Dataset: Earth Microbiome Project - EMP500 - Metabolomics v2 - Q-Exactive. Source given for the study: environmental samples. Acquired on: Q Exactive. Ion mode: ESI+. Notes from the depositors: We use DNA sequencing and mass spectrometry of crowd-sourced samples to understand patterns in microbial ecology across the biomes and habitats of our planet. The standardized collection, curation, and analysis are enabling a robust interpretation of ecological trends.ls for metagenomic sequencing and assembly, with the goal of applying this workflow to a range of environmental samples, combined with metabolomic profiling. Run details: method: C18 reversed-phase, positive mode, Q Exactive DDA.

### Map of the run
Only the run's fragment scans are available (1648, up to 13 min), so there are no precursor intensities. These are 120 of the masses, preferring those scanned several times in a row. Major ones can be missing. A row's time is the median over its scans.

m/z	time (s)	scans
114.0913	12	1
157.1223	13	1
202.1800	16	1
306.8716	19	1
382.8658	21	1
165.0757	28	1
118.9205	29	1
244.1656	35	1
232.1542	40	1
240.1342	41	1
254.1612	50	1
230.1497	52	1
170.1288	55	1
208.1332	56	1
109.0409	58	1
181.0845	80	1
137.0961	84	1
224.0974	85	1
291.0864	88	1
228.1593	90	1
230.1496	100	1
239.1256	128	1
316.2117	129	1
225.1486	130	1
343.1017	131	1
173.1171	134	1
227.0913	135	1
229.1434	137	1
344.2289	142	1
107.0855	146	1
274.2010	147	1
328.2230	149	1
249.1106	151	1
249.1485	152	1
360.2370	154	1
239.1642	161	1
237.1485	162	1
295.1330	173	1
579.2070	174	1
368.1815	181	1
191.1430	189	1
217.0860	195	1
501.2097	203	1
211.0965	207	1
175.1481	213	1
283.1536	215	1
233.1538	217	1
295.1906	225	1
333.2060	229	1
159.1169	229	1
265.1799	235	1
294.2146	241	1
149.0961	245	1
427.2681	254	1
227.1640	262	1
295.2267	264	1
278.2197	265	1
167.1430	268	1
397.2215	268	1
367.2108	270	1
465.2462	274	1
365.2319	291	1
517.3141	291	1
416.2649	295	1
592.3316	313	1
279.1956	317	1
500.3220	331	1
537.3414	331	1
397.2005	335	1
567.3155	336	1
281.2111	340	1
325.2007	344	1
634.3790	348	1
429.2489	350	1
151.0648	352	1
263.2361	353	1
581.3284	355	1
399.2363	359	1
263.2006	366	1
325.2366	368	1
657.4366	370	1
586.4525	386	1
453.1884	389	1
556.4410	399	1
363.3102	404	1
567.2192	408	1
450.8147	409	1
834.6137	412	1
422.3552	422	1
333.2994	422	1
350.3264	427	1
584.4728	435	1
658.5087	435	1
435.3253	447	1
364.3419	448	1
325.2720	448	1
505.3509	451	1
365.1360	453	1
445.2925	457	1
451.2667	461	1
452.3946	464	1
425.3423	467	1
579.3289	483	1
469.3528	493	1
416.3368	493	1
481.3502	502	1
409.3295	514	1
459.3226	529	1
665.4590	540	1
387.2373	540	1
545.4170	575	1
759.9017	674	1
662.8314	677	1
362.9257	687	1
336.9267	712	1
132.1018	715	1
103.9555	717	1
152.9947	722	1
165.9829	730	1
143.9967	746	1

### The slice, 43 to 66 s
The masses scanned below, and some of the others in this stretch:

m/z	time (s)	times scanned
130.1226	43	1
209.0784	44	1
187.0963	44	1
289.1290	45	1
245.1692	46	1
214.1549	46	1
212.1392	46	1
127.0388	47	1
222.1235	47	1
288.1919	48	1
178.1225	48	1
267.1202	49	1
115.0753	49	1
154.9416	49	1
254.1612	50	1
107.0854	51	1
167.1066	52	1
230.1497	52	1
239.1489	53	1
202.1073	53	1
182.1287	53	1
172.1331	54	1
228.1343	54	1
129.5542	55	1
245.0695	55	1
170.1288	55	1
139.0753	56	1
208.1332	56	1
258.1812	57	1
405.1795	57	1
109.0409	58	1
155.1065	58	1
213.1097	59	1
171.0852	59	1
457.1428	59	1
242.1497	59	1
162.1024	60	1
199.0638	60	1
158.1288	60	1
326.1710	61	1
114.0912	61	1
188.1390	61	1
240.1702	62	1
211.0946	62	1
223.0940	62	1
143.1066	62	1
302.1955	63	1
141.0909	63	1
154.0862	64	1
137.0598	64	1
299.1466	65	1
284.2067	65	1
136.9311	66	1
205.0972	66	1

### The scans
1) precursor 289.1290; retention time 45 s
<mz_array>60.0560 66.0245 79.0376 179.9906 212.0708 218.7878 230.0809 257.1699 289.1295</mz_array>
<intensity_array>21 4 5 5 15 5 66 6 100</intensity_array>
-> Ion formula probably C14H17N4O3+. Estimated probability 0.63.
Fragment ions: 289.1295 C14H17N4O3+ precursor; 230.0809 C13H12NO3+ (loss of CH5N3); 212.0708 C13H10NO2+ (loss of CH7N3O)

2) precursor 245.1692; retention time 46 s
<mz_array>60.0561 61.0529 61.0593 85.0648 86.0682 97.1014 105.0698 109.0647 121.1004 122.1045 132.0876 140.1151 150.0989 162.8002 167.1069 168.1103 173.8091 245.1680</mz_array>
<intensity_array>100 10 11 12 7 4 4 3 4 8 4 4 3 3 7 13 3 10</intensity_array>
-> Ion formula probably C11H22N3O3+. What was isolated is the M+1 isotope of that ion. Estimated probability 0.57.

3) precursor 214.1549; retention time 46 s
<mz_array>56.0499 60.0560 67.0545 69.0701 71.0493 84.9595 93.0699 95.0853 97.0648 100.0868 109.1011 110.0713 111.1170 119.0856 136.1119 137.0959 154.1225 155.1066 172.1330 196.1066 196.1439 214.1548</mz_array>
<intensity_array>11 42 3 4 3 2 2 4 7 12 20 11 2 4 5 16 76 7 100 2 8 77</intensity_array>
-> Ion formula C10H20N3O2+; adduct and structure open. Estimated probability 0.99.
Fragment ions: 214.1548 C10H20N3O2+ precursor; 196.1439 C10H18N3O+ (loss of H2O); 172.1330 C9H18NO2+ (loss of CH2N2); 155.1066 C9H15O2+ (loss of CH5N3); 154.1225 C9H16NO+ (loss of CH4N2O); 137.0959 C9H13O+ (loss of CH7N3O); 136.1119 C9H14N+ (loss of CH6N2O2); 110.0713 C5H8N3+; 109.1011 C8H13+; 100.0868 C4H10N3+; 97.0648 C6H9O+; 56.0499 C3H6N+

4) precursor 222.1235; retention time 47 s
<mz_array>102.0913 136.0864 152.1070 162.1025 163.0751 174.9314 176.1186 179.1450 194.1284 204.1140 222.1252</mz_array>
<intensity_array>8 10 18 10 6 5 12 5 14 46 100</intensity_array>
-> Mass differences fit H2O to 204.1140, CO to 194.1284, CH2O2 to 176.1186, C2H4O2 to 162.1025. Ranked ion formulas (unconfirmed): C11H16N3O2+, score 0.95. If right, neutral C11H15N3O2, [M+H]+. Assuming C11H16N3O2+: assigned ions: 204.1140 C11H14N3O+, 194.1284 C10H16N3O+, 176.1186 C10H14N3+, 163.0751 C10H11O2+, 162.1025 C9H12N3+, 152.1070 C9H14NO+, 136.0864 C7H10N3+, 102.0913 C5H12NO+.

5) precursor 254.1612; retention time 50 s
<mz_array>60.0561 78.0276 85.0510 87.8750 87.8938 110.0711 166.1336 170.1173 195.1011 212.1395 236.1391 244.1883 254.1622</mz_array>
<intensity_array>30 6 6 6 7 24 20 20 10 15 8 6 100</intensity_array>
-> Ion formula probably C11H20N5O2+. This ion alone may not settle the call. Estimated probability 0.86.
Fragment ions: 254.1622 C11H20N5O2+ precursor; 212.1395 C10H18N3O2+ (loss of CH2N2); 195.1011 C9H13N3O2+•; 170.1173 C9H16NO2+ (loss of C2H4N4); 166.1336 C9H16N3+ (loss of C2H4N2O2); 110.0711 C5H8N3+

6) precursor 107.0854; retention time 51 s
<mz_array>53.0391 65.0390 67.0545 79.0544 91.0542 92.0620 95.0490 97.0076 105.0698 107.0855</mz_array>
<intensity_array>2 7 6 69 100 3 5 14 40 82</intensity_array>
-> Ion formula C8H11+; adduct and structure open. Estimated probability 1.00.
Fragment ions: 107.0855 C8H11+ precursor; 91.0542 C7H7+ (loss of CH4); 79.0544 C6H7+ (loss of C2H4); 67.0545 C5H7+ (loss of C3H4); 65.0390 C5H5+ (loss of C3H6)

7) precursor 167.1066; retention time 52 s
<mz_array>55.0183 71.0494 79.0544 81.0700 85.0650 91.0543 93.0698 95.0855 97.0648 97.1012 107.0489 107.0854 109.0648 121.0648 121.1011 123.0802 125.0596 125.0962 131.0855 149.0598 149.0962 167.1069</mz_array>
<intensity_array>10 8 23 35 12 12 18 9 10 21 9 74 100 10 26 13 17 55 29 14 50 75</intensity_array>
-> Ion formula C10H15O2+; adduct and structure open. Estimated probability 1.00.
Fragment ions: 167.1069 C10H15O2+ precursor; 149.0962 C10H13O+ (loss of H2O); 131.0855 C10H11+ (loss of 2 H2O); 125.0962 C8H13O+ (loss of C2H2O); 125.0596 C7H9O2+ (loss of C3H6); 123.0802 C8H11O+ (loss of C2H4O); 121.0648 C8H9O+ (loss of C2H6O); 109.0648 C7H9O+ (loss of C3H6O); 107.0854 C8H11+ (loss of C2H4O2); 107.0489 C7H7O+ (loss of C3H8O); 97.1012 C7H13+ (loss of C3H2O2); 97.0648 C6H9O+ (loss of C4H6O); 95.0855 C7H11+ (loss of C3H4O2); 93.0698 C7H9+ (loss of C3H6O2); 91.0543 C7H7+ (loss of C3H8O2); 85.0650 C5H9O+ (loss of C5H6O); 81.0700 C6H9+ (loss of C4H6O2); 79.0544 C6H7+ (loss of C4H8O2); 71.0494 C4H7O+ (loss of C6H8O); 55.0183 C3H3O+

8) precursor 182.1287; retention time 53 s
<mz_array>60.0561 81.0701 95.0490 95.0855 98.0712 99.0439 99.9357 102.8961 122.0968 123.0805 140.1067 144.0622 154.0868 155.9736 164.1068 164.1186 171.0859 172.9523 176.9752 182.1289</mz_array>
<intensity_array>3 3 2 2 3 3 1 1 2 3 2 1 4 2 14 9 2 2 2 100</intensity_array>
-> Ion formula probably C9H16N3O+. A better scan would help confirm this.

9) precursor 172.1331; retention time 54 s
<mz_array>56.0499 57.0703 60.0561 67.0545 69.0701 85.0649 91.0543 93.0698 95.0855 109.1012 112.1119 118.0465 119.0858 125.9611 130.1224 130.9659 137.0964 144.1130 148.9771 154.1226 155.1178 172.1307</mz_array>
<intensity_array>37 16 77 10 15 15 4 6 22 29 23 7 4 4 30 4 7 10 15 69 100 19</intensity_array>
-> Ion formula C9H18NO2+; adduct and structure open. Estimated probability 0.94.
Fragment ions: 154.1226 C9H16NO+ (loss of H2O); 137.0964 C9H13O+ (loss of H2O + NH3); 130.1224 C7H16NO+ (loss of C2H2O); 119.0858 C9H11+ (loss of 2 H2O + NH3); 112.1119 C7H14N+ (loss of C2H4O2); 109.1012 C8H13+ (loss of CH5NO2); 95.0855 C7H11+ (loss of C2H7NO2); 93.0698 C7H9+; 85.0649 C5H9O+ (loss of C4H9NO); 69.0701 C5H9+; 67.0545 C5H7+; 57.0703 C4H9+; 56.0499 C3H6N+

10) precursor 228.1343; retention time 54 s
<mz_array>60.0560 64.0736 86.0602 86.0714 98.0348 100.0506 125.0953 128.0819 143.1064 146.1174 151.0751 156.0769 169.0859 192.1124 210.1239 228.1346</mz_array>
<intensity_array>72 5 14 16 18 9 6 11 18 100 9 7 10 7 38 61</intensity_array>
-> Ion formula probably C10H18N3O3+. Estimated probability 0.55.
Fragment ions: 228.1346 C10H18N3O3+ precursor; 210.1239 C10H16N3O2+ (loss of H2O); 192.1124 C10H14N3O+ (loss of 2 H2O); 169.0859 C9H13O3+ (loss of CH5N3); 156.0769 C6H10N3O2+ (loss of C4H8O); 151.0751 C9H11O2+ (loss of CH7N3O); 146.1174 C7H16NO2+ (loss of C3H2N2O); 143.1064 C8H15O2+ (loss of C2H3N3O); 128.0819 C5H10N3O+; 125.0953 C8H13O+; 100.0506 C3H6N3O+; 98.0348 C3H4N3O+; 86.0714 C3H8N3+; 86.0602 C4H8NO+
Structure candidates for C10H17N3O3 [M+H]+, most likely first: 2-amino-5-butyl-5-(2-hydroxyethyl)-1H-pyrimidine-4,6-dione, CCCCC1(CCO)C(=O)N=C(N)NC1=O (0.06); N=C(N)NC(=O)C=CCCCCCC(=O)O (in silico) (0.06); none of these (0.88)

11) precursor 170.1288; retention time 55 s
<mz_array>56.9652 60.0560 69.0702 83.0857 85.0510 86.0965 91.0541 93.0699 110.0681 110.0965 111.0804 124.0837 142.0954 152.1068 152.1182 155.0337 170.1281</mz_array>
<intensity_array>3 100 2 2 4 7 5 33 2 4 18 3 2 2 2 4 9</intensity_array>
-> Ion formula C8H16N3O+; adduct and structure open. Estimated probability 0.99.
Fragment ions: 170.1281 C8H16N3O+ precursor; 111.0804 C7H11O+ (loss of CH5N3); 93.0699 C7H9+ (loss of CH7N3O); 91.0541 C7H7+; 86.0965 C5H12N+ (loss of C3H4N2O)

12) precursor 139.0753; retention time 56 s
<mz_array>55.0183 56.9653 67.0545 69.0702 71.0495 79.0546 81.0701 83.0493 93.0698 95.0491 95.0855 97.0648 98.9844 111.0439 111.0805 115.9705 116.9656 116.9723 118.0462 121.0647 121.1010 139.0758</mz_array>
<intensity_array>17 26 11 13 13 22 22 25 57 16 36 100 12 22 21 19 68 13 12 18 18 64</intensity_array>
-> Ion formula C8H11O2+; adduct and structure open. Estimated probability 0.98.
Fragment ions: 139.0758 C8H11O2+ precursor; 121.0647 C8H9O+ (loss of H2O); 111.0805 C7H11O+ (loss of CO); 111.0439 C6H7O2+ (loss of C2H4); 97.0648 C6H9O+ (loss of C2H2O); 95.0855 C7H11+ (loss of CO2); 95.0491 C6H7O+ (loss of C2H4O); 93.0698 C7H9+ (loss of CH2O2); 83.0493 C5H7O+ (loss of C3H4O); 81.0701 C6H9+ (loss of C2H2O2); 79.0546 C6H7+ (loss of C2H4O2); 71.0495 C4H7O+ (loss of C4H4O); 69.0702 C5H9+ (loss of C3H2O2); 67.0545 C5H7+ (loss of C3H4O2); 55.0183 C3H3O+ (loss of C5H8O)

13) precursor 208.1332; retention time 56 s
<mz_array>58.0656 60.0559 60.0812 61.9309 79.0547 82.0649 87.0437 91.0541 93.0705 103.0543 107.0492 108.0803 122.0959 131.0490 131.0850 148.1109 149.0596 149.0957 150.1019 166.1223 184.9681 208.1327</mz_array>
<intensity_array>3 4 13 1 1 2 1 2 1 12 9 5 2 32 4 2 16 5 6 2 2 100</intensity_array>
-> Ion formula C12H18NO2+; adduct and structure open. Estimated probability 1.00.
Fragment ions: 208.1327 C12H18NO2+ precursor; 166.1223 C10H16NO+ (loss of C2H2O); 149.0957 C10H13O+ (loss of C2H5NO); 149.0596 C9H9O2+ (loss of C3H9N); 131.0850 C10H11+ (loss of C2H7NO2); 131.0490 C9H7O+; 122.0959 C8H12N+ (loss of C4H6O2); 108.0803 C7H10N+; 107.0492 C7H7O+; 103.0543 C8H7+; 91.0541 C7H7+; 82.0649 C5H8N+; 79.0547 C6H7+; 60.0812 C3H10N+; 58.0656 C3H8N+

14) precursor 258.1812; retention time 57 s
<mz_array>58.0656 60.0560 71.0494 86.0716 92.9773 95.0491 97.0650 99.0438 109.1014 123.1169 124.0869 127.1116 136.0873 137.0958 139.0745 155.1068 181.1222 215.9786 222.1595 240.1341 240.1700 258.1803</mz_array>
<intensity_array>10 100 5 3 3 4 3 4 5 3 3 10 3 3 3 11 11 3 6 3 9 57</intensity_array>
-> Ion formula probably C12H24N3O3+. Estimated probability 0.51.
Fragment ions: 258.1803 C12H24N3O3+ precursor; 240.1700 C12H22N3O2+ (loss of H2O); 222.1595 C12H20N3O+ (loss of 2 H2O); 181.1222 C11H17O2+ (loss of CH7N3O); 155.1068 C9H15O2+; 127.1116 C8H15O+; 109.1014 C8H13+; 95.0491 C6H7O+; 71.0494 C4H7O+; 58.0656 C3H8N+

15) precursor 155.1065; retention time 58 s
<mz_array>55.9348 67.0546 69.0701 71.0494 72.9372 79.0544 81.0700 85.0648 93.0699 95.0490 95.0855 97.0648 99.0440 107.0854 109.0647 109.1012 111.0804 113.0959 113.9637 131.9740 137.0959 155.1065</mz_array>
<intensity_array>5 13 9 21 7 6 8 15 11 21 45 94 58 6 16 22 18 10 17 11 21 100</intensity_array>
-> Ion formula C9H15O2+; adduct and structure open. Estimated probability 1.00.
Fragment ions: 155.1065 C9H15O2+ precursor; 137.0959 C9H13O+ (loss of H2O); 113.0959 C7H13O+ (loss of C2H2O); 111.0804 C7H11O+ (loss of C2H4O); 109.1012 C8H13+ (loss of CH2O2); 109.0647 C7H9O+ (loss of C2H6O); 107.0854 C8H11+ (loss of CH4O2); 99.0440 C5H7O2+ (loss of C4H8); 97.0648 C6H9O+ (loss of C3H6O); 95.0855 C7H11+ (loss of C2H4O2); 95.0490 C6H7O+ (loss of C3H8O); 93.0699 C7H9+ (loss of C2H6O2); 85.0648 C5H9O+ (loss of C4H6O); 81.0700 C6H9+ (loss of C3H6O2); 79.0544 C6H7+ (loss of C3H8O2); 71.0494 C4H7O+ (loss of C5H8O); 69.0701 C5H9+ (loss of C4H6O2); 67.0546 C5H7+ (loss of C4H8O2)

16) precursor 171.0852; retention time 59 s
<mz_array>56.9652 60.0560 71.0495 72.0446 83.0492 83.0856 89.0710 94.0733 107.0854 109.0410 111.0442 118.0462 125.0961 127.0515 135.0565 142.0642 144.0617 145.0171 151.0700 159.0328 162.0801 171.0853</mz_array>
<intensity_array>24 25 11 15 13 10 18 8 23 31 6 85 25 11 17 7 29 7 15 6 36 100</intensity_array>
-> Low-mass fragments fit 125.0961 C8H13O+, 107.0854 C8H11+, 89.0710 C3H9N2O+, 83.0856 C6H11+, 83.0492 C5H7O+, 72.0446 C3H6NO+, 71.0495 C4H7O+.

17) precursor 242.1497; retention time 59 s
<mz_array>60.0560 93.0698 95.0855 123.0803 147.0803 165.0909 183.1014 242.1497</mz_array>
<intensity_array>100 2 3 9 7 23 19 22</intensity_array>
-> Ion C11H20N3O3+, likely [M+H]+ of C11H19N3O3; structure open. Estimated probability 0.75.
Fragment ions: 242.1497 C11H20N3O3+ precursor; 183.1014 C10H15O3+ (loss of CH5N3); 165.0909 C10H13O2+ (loss of CH7N3O); 147.0803 C10H11O+; 123.0803 C8H11O+

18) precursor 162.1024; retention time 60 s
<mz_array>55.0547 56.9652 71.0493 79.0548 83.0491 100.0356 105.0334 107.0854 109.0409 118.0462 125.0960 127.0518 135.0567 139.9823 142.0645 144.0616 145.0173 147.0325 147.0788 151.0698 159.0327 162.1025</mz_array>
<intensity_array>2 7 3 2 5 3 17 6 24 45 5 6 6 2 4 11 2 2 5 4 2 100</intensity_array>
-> Low-mass fragments fit 125.0960 C8H13O+, 107.0854 C8H11+, 83.0491 C5H7O+.

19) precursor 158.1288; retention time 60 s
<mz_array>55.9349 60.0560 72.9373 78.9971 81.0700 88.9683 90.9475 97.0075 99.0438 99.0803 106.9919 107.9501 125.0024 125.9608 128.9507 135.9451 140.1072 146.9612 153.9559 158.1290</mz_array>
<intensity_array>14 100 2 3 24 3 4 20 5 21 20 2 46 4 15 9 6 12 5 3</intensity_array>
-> Ion formula probably C7H16N3O+. Estimated probability 0.67.
Fragment ions: 158.1290 C7H16N3O+ precursor; 99.0803 C6H11O+ (loss of CH5N3); 81.0700 C6H9+ (loss of CH7N3O)

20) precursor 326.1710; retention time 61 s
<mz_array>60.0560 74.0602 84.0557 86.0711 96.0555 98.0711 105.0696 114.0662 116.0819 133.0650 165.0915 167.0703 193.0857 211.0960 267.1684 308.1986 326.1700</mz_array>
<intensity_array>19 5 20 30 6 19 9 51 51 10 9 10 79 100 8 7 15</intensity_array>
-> Ion formula probably C15H24N3O5+. Estimated probability 0.70.
Fragment ions: 326.1700 C15H24N3O5+ precursor; 211.0960 C11H15O4+; 193.0857 C11H13O3+; 167.0703 C9H11O3+; 165.0915 C10H13O2+; 133.0650 C9H9O+; 116.0819 C4H10N3O+; 114.0662 C4H8N3O+; 105.0696 C8H9+; 98.0711 C4H8N3+; 96.0555 C4H6N3+; 86.0711 C3H8N3+; 84.0557 C3H6N3+; 74.0602 C3H8NO+

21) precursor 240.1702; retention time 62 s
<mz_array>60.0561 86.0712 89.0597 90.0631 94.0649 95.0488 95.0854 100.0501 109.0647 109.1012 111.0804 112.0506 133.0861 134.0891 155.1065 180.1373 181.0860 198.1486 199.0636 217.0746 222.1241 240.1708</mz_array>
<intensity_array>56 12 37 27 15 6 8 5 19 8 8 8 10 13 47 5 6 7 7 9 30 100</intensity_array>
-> Ion formula C12H22N3O2+; adduct and structure open. A better scan would help confirm this. Estimated probability 0.93.
Fragment ions: 240.1708 C12H22N3O2+ precursor; 198.1486 C11H20NO2+ (loss of CH2N2); 180.1373 C11H18NO+ (loss of CH4N2O); 155.1065 C9H15O2+ (loss of C3H7N3); 112.0506 C4H6N3O+; 111.0804 C7H11O+; 109.1012 C8H13+; 109.0647 C7H9O+; 100.0501 C3H6N3O+; 95.0854 C7H11+; 95.0488 C6H7O+; 94.0649 C6H8N+; 86.0712 C3H8N3+

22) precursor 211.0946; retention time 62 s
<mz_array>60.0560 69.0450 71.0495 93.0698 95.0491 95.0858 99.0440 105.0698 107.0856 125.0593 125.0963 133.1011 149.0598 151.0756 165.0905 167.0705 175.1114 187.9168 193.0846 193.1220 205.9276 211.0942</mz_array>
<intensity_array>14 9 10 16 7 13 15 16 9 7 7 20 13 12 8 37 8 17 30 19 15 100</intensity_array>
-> Mass differences fit H2O to 193.0846. Low-mass fragments fit 167.0705 C9H11O3+, 133.1011 C10H13+, 125.0963 C8H13O+, 125.0593 C7H9O2+, 107.0856 C8H11+, 105.0698 C8H9+, 99.0440 C5H7O2+, 95.0858 C7H11+, 95.0491 C6H7O+, 93.0698 C7H9+, 71.0495 C4H7O+, 69.0450 C3H5N2+.

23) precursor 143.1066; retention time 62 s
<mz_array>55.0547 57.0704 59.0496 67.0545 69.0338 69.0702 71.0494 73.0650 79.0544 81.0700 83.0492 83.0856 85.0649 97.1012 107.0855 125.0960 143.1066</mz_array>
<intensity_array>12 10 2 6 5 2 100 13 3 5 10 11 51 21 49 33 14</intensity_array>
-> Ion formula C8H15O2+; adduct and structure open. Estimated probability 1.00.
Fragment ions: 143.1066 C8H15O2+ precursor; 125.0960 C8H13O+ (loss of H2O); 107.0855 C8H11+ (loss of 2 H2O); 97.1012 C7H13+ (loss of CH2O2); 85.0649 C5H9O+ (loss of C3H6O); 83.0856 C6H11+ (loss of C2H4O2); 83.0492 C5H7O+ (loss of C3H8O); 81.0700 C6H9+ (loss of C2H6O2); 73.0650 C4H9O+ (loss of C4H6O); 71.0494 C4H7O+ (loss of C4H8O); 69.0338 C4H5O+ (loss of C4H10O); 67.0545 C5H7+ (loss of C3H8O2); 57.0704 C4H9+ (loss of C4H6O2); 55.0547 C4H7+ (loss of C4H8O2)

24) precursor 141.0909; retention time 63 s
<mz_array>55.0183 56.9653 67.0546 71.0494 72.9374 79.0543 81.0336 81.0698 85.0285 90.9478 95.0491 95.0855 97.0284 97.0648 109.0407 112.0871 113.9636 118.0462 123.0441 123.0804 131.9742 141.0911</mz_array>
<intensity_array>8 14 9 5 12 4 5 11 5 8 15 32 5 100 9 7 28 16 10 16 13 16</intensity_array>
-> Ion formula C8H13O2+; adduct and structure open. Estimated probability 1.00.
Fragment ions: 141.0911 C8H13O2+ precursor; 123.0804 C8H11O+ (loss of H2O); 97.0648 C6H9O+ (loss of C2H4O); 97.0284 C5H5O2+ (loss of C3H8); 95.0855 C7H11+ (loss of CH2O2); 95.0491 C6H7O+ (loss of C2H6O); 85.0285 C4H5O2+ (loss of C4H8); 81.0698 C6H9+ (loss of C2H4O2); 81.0336 C5H5O+ (loss of C3H8O); 79.0543 C6H7+ (loss of C2H6O2); 71.0494 C4H7O+ (loss of C4H6O); 67.0546 C5H7+ (loss of C3H6O2); 55.0183 C3H3O+ (loss of C5H10O)
Structure candidates for C8H12O2 [M+H]+, most likely first: Vinylcyclohexene dioxide, C1CC2OC2CC1C1CO1 (0.10); 2-(7-oxabicyclo[4.1.0]heptan-2-yl)acetaldehyde, O=CCC1CCCC2OC12 (0.07); 5-hydroxy-2,3-dimethylcyclohex-2-en-1-one, CC1=C(C)C(=O)CC(O)C1 (0.05); none of these (0.78)

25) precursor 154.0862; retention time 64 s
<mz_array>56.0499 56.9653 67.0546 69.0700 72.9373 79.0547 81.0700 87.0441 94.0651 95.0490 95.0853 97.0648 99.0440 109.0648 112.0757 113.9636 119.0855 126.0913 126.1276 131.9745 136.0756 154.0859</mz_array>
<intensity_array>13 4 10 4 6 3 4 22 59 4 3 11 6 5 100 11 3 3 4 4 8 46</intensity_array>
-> Ion formula C8H12NO2+; adduct and structure open. Estimated probability 1.00.
Fragment ions: 154.0859 C8H12NO2+ precursor; 136.0756 C8H10NO+ (loss of H2O); 112.0757 C6H10NO+ (loss of C2H2O); 109.0648 C7H9O+ (loss of CH3NO); 99.0440 C5H7O2+ (loss of C3H5N); 97.0648 C6H9O+ (loss of C2H3NO); 94.0651 C6H8N+ (loss of C2H4O2); 87.0441 C4H7O2+ (loss of C4H5N); 81.0700 C6H9+ (loss of C2H3NO2); 67.0546 C5H7+ (loss of C3H5NO2); 56.0499 C3H6N+ (loss of C5H6O2)

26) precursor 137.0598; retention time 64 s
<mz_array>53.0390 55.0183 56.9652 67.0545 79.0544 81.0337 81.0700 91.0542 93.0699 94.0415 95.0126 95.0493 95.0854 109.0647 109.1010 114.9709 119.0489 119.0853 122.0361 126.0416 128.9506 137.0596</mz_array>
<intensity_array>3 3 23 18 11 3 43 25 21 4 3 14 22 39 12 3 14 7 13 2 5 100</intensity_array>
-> Ion formula C8H9O2+; adduct and structure open. Estimated probability 1.00.
Fragment ions: 137.0596 C8H9O2+ precursor; 122.0361 C7H6O2+•; 119.0489 C8H7O+ (loss of H2O); 109.0647 C7H9O+ (loss of CO); 95.0493 C6H7O+ (loss of C2H2O); 95.0126 C5H3O2+ (loss of C3H6); 93.0699 C7H9+ (loss of CO2); 91.0542 C7H7+ (loss of CH2O2); 81.0700 C6H9+ (loss of C2O2); 81.0337 C5H5O+ (loss of C3H4O); 79.0544 C6H7+ (loss of C2H2O2); 67.0545 C5H7+ (loss of C3H2O2); 55.0183 C3H3O+ (loss of C5H6O); 53.0390 C4H5+ (loss of C4H4O2)

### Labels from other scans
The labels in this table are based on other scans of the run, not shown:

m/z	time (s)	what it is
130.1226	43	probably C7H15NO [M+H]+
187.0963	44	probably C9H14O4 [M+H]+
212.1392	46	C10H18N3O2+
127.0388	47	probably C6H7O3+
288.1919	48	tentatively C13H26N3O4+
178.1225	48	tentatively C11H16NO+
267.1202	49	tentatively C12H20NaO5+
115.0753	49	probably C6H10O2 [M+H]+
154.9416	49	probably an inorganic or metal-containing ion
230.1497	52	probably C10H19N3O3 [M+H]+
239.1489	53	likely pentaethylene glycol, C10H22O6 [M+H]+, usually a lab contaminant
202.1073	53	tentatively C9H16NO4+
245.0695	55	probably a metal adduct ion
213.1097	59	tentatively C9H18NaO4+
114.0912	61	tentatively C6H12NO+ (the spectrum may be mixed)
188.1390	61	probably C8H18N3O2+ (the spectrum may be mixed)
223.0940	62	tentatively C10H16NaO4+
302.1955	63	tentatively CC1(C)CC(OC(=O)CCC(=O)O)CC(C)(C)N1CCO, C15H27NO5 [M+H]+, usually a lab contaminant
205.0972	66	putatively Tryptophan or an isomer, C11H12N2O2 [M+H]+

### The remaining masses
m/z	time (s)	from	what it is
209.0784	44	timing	probably [M+Na]+ of the molecule that gives 187.0963 (C9H14O4)
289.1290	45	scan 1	tentatively C14H17N4O3+
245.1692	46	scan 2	perhaps an isotope peak of C11H22N3O3+
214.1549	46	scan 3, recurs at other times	C10H20N3O2+ (perhaps background, or a peak's tail)
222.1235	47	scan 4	no label
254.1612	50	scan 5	tentatively C11H20N5O2+
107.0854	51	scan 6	C8H11+
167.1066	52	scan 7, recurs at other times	C10H15O2+ (perhaps background, or a peak's tail)
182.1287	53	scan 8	tentatively C9H16N3O+
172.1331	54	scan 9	C9H18NO2+
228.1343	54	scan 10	tentatively C10H18N3O3+
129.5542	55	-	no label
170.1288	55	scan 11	C8H16N3O+
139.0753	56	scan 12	C8H11O2+
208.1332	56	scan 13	C12H18NO2+
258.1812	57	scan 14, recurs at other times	tentatively C12H24N3O3+ (perhaps background, or a peak's tail)
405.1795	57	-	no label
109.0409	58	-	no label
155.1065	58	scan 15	C9H15O2+
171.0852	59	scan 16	no label
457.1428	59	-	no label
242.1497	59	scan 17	probably C11H19N3O3 [M+H]+
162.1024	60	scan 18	no label
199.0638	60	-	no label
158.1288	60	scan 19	tentatively C7H16N3O+
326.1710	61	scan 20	tentatively C15H24N3O5+
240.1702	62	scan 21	probably C12H22N3O2+
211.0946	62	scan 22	no label
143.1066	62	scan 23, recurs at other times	C8H15O2+ (perhaps background, or a peak's tail)
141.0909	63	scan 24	C8H13O2+
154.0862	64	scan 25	C8H12NO2+
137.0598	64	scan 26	C8H9O2+
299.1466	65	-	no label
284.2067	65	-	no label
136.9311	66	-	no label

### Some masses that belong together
- At 44 s, 2 masses probably come from one molecule, C9H14O4: 187.0963 [M+H]+ and 209.0784 [M+Na]+.